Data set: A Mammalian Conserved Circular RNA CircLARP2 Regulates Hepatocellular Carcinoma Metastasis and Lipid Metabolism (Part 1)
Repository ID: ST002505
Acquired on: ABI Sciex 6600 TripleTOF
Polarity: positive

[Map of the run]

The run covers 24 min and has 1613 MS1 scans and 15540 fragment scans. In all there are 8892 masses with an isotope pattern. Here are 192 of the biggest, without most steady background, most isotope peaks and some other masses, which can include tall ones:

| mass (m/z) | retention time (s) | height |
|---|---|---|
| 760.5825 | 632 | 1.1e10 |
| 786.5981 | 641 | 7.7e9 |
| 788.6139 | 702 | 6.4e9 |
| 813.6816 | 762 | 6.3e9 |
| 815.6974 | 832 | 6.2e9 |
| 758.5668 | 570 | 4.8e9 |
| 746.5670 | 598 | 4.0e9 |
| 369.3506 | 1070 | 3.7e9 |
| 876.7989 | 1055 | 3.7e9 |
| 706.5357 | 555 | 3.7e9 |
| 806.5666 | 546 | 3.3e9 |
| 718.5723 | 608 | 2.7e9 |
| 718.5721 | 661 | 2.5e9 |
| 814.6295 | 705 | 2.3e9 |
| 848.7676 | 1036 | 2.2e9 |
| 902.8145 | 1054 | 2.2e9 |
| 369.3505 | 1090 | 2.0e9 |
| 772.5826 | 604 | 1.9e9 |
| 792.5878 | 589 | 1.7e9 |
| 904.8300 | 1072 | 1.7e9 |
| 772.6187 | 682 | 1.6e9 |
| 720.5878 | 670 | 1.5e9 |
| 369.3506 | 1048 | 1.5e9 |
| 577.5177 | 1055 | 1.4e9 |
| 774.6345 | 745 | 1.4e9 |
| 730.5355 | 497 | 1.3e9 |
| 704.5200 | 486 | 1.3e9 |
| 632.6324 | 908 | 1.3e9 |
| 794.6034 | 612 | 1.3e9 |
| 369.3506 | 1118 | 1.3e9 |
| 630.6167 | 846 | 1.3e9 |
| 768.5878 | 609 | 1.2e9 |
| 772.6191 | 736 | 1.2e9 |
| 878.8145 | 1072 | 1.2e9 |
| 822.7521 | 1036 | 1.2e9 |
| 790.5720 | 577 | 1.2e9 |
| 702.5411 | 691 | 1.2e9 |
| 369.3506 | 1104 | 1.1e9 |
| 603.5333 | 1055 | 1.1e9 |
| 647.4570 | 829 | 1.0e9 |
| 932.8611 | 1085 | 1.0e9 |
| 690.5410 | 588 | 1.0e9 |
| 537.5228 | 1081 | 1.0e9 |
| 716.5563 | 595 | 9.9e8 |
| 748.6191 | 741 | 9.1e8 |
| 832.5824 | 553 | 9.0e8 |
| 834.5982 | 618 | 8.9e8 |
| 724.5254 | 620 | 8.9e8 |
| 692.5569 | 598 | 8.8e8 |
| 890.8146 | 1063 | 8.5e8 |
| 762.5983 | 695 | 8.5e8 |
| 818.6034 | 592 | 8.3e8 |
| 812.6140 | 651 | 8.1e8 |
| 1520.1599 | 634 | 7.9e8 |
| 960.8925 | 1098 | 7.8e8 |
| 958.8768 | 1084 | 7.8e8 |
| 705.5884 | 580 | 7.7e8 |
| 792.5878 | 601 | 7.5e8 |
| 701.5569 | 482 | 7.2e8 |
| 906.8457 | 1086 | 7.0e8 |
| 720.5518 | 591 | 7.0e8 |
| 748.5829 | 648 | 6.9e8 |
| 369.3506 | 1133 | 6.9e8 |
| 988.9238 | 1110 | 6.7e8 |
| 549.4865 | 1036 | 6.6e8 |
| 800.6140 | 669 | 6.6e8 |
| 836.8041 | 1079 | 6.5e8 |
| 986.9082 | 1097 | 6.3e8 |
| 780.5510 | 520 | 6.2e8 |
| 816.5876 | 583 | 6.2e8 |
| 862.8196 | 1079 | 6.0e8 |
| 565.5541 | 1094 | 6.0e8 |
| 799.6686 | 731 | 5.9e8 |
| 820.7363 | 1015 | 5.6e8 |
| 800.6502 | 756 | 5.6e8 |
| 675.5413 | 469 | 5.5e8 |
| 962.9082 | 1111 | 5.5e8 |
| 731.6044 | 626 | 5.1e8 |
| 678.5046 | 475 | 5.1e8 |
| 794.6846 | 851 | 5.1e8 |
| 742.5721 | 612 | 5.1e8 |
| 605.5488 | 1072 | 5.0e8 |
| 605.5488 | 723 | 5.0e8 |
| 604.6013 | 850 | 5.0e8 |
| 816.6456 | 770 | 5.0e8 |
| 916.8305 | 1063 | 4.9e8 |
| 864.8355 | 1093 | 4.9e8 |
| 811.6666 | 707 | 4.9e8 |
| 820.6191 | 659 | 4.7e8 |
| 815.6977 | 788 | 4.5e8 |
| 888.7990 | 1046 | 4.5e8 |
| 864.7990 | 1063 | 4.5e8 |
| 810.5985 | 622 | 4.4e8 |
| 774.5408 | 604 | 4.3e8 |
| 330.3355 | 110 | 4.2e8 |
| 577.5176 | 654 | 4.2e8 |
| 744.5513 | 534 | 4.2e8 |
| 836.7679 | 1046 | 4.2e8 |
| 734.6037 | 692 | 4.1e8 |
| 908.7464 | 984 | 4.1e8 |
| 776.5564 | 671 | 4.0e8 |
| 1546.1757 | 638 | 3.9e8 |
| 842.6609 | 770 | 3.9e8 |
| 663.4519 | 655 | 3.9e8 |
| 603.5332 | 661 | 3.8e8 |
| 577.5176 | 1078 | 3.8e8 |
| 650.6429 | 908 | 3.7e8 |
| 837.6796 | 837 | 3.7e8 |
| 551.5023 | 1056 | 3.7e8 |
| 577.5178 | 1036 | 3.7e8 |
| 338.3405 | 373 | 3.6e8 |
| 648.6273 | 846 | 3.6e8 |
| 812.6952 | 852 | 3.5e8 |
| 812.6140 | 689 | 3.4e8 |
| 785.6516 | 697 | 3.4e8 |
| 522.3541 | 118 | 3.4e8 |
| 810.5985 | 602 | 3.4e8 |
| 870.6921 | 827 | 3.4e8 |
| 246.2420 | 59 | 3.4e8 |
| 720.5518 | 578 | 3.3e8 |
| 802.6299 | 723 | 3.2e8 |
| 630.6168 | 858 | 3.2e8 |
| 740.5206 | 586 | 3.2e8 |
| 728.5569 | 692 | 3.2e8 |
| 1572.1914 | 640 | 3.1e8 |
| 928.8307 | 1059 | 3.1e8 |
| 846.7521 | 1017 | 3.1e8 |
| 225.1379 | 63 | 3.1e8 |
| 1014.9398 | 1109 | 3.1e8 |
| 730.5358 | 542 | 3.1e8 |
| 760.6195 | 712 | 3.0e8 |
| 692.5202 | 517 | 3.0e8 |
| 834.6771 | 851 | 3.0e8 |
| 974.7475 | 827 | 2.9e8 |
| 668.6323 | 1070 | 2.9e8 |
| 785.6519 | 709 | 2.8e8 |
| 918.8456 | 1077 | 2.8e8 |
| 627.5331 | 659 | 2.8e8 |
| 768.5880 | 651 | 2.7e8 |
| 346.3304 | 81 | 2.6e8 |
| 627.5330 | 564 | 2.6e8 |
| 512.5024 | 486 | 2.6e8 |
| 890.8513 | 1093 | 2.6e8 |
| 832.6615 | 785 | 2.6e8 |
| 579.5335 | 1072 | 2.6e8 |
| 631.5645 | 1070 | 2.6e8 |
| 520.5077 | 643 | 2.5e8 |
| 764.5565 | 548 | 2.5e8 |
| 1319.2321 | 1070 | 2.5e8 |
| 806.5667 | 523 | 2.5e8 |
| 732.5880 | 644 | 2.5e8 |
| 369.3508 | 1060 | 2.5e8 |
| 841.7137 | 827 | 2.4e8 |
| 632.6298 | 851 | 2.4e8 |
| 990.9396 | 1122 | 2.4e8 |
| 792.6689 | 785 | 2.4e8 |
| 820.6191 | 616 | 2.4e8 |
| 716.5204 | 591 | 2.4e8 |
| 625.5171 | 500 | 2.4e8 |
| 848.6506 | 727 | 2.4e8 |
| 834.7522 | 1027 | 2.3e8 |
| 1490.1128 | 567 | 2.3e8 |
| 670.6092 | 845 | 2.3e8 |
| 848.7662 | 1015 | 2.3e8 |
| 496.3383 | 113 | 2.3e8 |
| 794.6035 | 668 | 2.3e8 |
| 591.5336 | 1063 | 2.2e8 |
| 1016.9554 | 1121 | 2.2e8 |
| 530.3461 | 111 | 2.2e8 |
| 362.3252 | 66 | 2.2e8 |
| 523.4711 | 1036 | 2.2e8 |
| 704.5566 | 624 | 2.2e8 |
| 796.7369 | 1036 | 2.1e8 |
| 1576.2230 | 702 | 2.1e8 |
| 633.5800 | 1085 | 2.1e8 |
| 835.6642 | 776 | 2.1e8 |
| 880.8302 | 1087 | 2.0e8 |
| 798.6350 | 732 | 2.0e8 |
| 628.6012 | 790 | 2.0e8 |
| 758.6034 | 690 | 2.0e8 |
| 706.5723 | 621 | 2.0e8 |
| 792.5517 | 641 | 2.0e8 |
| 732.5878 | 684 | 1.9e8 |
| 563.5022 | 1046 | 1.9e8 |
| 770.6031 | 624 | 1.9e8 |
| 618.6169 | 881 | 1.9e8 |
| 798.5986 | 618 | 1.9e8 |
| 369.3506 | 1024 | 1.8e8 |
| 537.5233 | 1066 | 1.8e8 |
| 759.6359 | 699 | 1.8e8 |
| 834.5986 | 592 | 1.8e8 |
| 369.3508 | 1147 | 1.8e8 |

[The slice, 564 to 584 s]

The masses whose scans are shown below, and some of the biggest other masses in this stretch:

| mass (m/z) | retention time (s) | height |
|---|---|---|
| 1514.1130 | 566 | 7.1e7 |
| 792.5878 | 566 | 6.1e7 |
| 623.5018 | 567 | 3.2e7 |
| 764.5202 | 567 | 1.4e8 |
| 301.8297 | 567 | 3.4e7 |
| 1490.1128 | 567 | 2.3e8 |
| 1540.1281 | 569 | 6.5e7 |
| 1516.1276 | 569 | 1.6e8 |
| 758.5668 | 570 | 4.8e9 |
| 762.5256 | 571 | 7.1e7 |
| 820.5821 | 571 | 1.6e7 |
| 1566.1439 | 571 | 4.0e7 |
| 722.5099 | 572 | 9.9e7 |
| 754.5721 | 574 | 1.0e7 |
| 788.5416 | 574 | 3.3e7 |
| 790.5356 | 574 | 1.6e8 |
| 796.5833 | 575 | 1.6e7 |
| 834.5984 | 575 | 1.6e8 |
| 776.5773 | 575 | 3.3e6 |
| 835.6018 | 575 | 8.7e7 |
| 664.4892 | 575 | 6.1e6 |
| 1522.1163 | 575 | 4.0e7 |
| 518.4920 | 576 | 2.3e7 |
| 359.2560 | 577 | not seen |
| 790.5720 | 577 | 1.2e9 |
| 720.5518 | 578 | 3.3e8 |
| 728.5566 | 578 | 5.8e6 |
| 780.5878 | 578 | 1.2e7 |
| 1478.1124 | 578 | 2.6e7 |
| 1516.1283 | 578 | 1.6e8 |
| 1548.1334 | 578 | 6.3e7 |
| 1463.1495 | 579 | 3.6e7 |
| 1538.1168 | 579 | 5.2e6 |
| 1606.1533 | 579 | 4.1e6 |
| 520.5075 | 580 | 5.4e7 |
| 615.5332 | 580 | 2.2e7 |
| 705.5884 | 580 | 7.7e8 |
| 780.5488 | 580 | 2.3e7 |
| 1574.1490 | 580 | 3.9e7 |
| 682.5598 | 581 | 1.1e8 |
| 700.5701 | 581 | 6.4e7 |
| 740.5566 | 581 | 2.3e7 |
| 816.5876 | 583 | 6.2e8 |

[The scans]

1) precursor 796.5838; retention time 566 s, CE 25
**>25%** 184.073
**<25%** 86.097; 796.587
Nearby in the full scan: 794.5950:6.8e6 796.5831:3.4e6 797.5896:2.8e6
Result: Tentative composition C45H83NO8P+. (p = 0.88). Class: Glycerophospholipids.
Peak assignments: 86.097 C5H12N+; 184.073 C5H15NO4P+; 796.587 precursor

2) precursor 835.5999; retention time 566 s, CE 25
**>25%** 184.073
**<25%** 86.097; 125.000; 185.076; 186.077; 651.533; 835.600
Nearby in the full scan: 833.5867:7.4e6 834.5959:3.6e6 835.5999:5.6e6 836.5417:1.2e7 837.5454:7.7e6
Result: Probably PC 40:6, C48H84NO8P, as [M+H]+. What was isolated is the M+1 isotope of that ion. (p = 0.70)

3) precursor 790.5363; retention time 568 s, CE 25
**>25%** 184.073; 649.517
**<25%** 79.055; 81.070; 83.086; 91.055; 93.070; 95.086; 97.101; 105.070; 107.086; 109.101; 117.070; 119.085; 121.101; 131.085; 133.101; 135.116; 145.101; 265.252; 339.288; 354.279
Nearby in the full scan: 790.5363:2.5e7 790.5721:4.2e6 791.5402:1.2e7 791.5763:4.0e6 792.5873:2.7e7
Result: Composition C45H77NO8P+; not identified further.

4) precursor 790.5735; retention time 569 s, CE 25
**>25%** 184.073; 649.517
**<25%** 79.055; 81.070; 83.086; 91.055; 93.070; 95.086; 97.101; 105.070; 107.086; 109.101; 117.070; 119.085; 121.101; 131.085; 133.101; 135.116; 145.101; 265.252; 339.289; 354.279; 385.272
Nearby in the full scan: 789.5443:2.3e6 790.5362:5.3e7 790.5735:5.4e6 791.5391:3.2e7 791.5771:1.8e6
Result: Tentatively the lipid PC O-36:4 (C44H82NO7P, [M+Na]+). This ion alone may not settle the call. (p = 0.53) The spectrum may be mixed.
Peak assignments: 81.070 C6H9+; 91.055 C7H7+; 93.070 C7H9+; 95.086 C7H11+; 109.101 C8H13+; 121.101 C9H13+; 265.252 C18H33O+; 339.289 C21H39O3+

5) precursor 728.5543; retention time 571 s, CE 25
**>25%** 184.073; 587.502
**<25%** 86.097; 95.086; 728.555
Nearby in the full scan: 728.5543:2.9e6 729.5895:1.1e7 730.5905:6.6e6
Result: Composition C41H79NO7P+; not identified further. (p = 0.98). Class: Glycerophospholipids.
Peak assignments: 184.073 C5H15NO4P+; 587.502 C38H67O4+; 728.555 precursor

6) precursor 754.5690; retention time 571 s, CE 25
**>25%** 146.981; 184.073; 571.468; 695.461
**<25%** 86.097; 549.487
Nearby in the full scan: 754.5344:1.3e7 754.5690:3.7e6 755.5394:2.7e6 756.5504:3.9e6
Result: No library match. Formula candidates: C41H82NNaO7P+ 0.44. Low-mass fragments fit 86.097 C5H12N+. The spectrum may be mixed.

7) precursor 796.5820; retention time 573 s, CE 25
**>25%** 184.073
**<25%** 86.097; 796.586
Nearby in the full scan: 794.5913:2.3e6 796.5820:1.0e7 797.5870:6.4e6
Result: Tentative composition C45H83NO8P+. (p = 0.88).
Peak assignments: 184.073 C5H15NO4P+; 796.586 precursor

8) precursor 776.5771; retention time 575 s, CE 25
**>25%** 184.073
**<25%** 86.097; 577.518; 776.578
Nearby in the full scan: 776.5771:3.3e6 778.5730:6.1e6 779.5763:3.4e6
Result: Tentative composition C42H83NO9P+. (p = 0.90).
Peak assignments: 184.073 C5H15NO4P+; 577.518 C37H69O4+; 776.578 precursor

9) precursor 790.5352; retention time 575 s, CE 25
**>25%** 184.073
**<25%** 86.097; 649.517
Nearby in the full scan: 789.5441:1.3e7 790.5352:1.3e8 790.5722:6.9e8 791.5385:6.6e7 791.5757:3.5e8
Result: Tentative composition C45H77NO8P+.
Peak assignments: 86.097 C5H12N+; 184.073 C5H15NO4P+

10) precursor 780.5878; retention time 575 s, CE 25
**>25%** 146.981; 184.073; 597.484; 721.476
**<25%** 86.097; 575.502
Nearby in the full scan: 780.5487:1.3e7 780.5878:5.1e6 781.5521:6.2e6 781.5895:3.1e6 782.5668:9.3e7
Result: Tentative composition C45H83NO7P+. The spectrum may be mixed.
Peak assignments: 86.097 C5H12N+; 184.073 C5H15NO4P+; 575.502 C37H67O4+; 597.484 C32H70O7P+

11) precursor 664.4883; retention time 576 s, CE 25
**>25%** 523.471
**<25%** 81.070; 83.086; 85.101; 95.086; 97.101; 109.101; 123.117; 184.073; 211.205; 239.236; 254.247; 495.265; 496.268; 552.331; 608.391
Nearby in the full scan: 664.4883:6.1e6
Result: Level 3: PE 30:0 | C35H70NO8P | [M+H]+.
Peak assignments: 95.086 C7H11+; 109.101 C8H13+; 211.205 C14H27O+; 523.471 C33H63O4+

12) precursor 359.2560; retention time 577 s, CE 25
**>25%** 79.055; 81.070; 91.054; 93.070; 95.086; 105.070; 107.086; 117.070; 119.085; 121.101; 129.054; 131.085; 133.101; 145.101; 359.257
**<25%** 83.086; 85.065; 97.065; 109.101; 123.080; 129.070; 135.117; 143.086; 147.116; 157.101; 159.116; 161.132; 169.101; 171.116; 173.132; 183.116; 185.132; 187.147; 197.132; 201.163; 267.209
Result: Composition C23H35O3+; not identified further. Possibly formed in the source. (p = 1.00).
Peak assignments: 79.055 C6H7+; 81.070 C6H9+; 83.086 C6H11+; 85.065 C5H9O+; 91.054 C7H7+; 93.070 C7H9+; 95.086 C7H11+; 97.065 C6H9O+; 105.070 C8H9+; 107.086 C8H11+; 109.101 C8H13+; 117.070 C9H9+; 119.085 C9H11+; 121.101 C9H13+; 123.080 C8H11O+; 129.054 C6H9O3+; 129.070 C10H9+; 131.085 C10H11+; 133.101 C10H13+; 135.117 C10H15+; 143.086 C11H11+; 145.101 C11H13+; 147.116 C11H15+; 157.101 C12H13+; 159.116 C12H15+; 161.132 C12H17+; 169.101 C13H13+; 171.116 C13H15+; 173.132 C13H17+; 183.116 C14H15+; 185.132 C14H17+; 187.147 C14H19+; 197.132 C15H17+; 201.163 C15H21+; 359.257 precursor

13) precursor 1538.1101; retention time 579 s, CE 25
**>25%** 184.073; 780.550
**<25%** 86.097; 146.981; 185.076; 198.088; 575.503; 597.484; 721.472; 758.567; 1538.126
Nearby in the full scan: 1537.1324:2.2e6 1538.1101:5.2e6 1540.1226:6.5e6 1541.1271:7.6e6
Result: Lipid PC 34:2 (C42H80NO8P, [2M+Na]+); chains and positions are not fixed. This ion alone may not settle the call. (p = 0.92).
Peak assignments: 86.097 C5H12N+; 146.981 C2H5NaO4P+; 1538.126 precursor

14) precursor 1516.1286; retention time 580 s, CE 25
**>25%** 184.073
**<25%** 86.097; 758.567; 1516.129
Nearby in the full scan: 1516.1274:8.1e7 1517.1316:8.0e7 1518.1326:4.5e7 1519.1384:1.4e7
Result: Probably PC 34:2, C42H80NO8P, as [2M+H]+. This ion alone may not settle the call. (p = 0.82).
Peak assignments: 184.073 C5H15NO4P+; 1516.129 precursor

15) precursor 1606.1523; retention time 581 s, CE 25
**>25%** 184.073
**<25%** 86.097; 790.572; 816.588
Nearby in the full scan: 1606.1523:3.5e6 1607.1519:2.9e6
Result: Probably PC O-38:6, C46H82NO7P, as [2M+Na]+. This ion alone may not settle the call. (p = 0.72).
Peak assignments: 86.097 C5H12N+

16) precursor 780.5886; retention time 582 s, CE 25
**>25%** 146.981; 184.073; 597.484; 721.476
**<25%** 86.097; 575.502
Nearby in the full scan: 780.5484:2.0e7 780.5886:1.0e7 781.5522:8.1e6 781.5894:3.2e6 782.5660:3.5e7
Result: Tentative composition C45H83NO7P+. The spectrum may be mixed.
Peak assignments: 86.097 C5H12N+; 184.073 C5H15NO4P+; 575.502 C37H67O4+; 597.484 C32H70O7P+

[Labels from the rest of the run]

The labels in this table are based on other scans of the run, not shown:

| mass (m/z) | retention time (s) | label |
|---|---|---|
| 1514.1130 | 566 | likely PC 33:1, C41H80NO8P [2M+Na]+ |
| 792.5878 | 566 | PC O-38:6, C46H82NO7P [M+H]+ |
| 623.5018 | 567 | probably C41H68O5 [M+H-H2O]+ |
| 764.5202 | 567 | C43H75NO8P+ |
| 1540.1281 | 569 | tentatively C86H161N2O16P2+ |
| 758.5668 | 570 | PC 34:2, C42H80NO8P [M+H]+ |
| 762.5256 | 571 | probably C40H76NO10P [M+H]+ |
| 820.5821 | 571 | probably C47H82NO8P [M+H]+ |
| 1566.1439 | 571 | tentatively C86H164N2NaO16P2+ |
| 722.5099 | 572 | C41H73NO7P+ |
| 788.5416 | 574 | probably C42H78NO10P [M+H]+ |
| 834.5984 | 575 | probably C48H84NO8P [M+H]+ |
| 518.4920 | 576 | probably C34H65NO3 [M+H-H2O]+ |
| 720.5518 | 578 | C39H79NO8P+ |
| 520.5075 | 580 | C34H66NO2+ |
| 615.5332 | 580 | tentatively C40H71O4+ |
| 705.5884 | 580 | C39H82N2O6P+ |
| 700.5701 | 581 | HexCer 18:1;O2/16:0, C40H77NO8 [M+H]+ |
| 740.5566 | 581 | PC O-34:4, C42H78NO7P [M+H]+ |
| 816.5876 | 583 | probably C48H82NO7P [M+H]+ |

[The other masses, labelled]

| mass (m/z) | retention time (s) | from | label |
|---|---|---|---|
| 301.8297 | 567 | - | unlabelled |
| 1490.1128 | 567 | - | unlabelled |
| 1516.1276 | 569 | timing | probably [2M+H]+ of the molecule that gives 758.5668 (PC 34:2) |
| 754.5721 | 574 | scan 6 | unlabelled |
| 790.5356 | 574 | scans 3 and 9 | probably C45H77NO8P+ |
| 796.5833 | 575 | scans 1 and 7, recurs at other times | tentatively C45H83NO8P+ (perhaps background, or a peak's tail) |
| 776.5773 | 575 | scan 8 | tentatively C42H83NO9P+ |
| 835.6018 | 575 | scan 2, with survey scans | probably an isotope peak of 834.5984 |
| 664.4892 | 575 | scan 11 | PE 30:0, C35H70NO8P [M+H]+ |
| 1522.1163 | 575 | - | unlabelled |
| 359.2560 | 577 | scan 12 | C23H35O3+ (not in the survey scan, so doubtful) |
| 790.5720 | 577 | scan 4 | tentatively PC O-36:4, C44H82NO7P [M+Na]+ (the spectrum may be mixed) |
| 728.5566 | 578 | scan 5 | C41H79NO7P+ |
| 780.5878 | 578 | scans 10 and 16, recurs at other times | tentatively C45H83NO7P+ (the spectrum may be mixed) (perhaps background, or a peak's tail) |
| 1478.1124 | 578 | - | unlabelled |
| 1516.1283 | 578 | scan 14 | likely PC 34:2, C42H80NO8P [2M+H]+ |
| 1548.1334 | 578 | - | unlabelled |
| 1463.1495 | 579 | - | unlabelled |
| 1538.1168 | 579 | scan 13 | likely PC 34:2, C42H80NO8P [2M+Na]+ |
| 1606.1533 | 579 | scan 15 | likely PC O-38:6, C46H82NO7P [2M+Na]+ |
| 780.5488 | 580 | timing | probably [M+Na]+ of the molecule that gives 1516.1283 (likely PC 34:2) |
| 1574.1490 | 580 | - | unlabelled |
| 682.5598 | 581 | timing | probably [M+H-H2O]+ of the molecule that gives 700.5701 (HexCer 18:1;O2/16:0) |

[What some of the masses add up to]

- At 570 s, 2 masses probably come from one molecule, PC 34:2 (C42H80NO8P): 758.5668 [M+H]+ and 1516.1276 [2M+H]+.
- At 578 s, 2 masses probably come from one molecule, likely PC 34:2 (C42H80NO8P): 1516.1283 [2M+H]+ and 780.5488 [M+Na]+.
- At 581 s, 2 masses probably come from one molecule, HexCer 18:1;O2/16:0 (C40H77NO8): 700.5701 [M+H]+ and 682.5598 [M+H-H2O]+.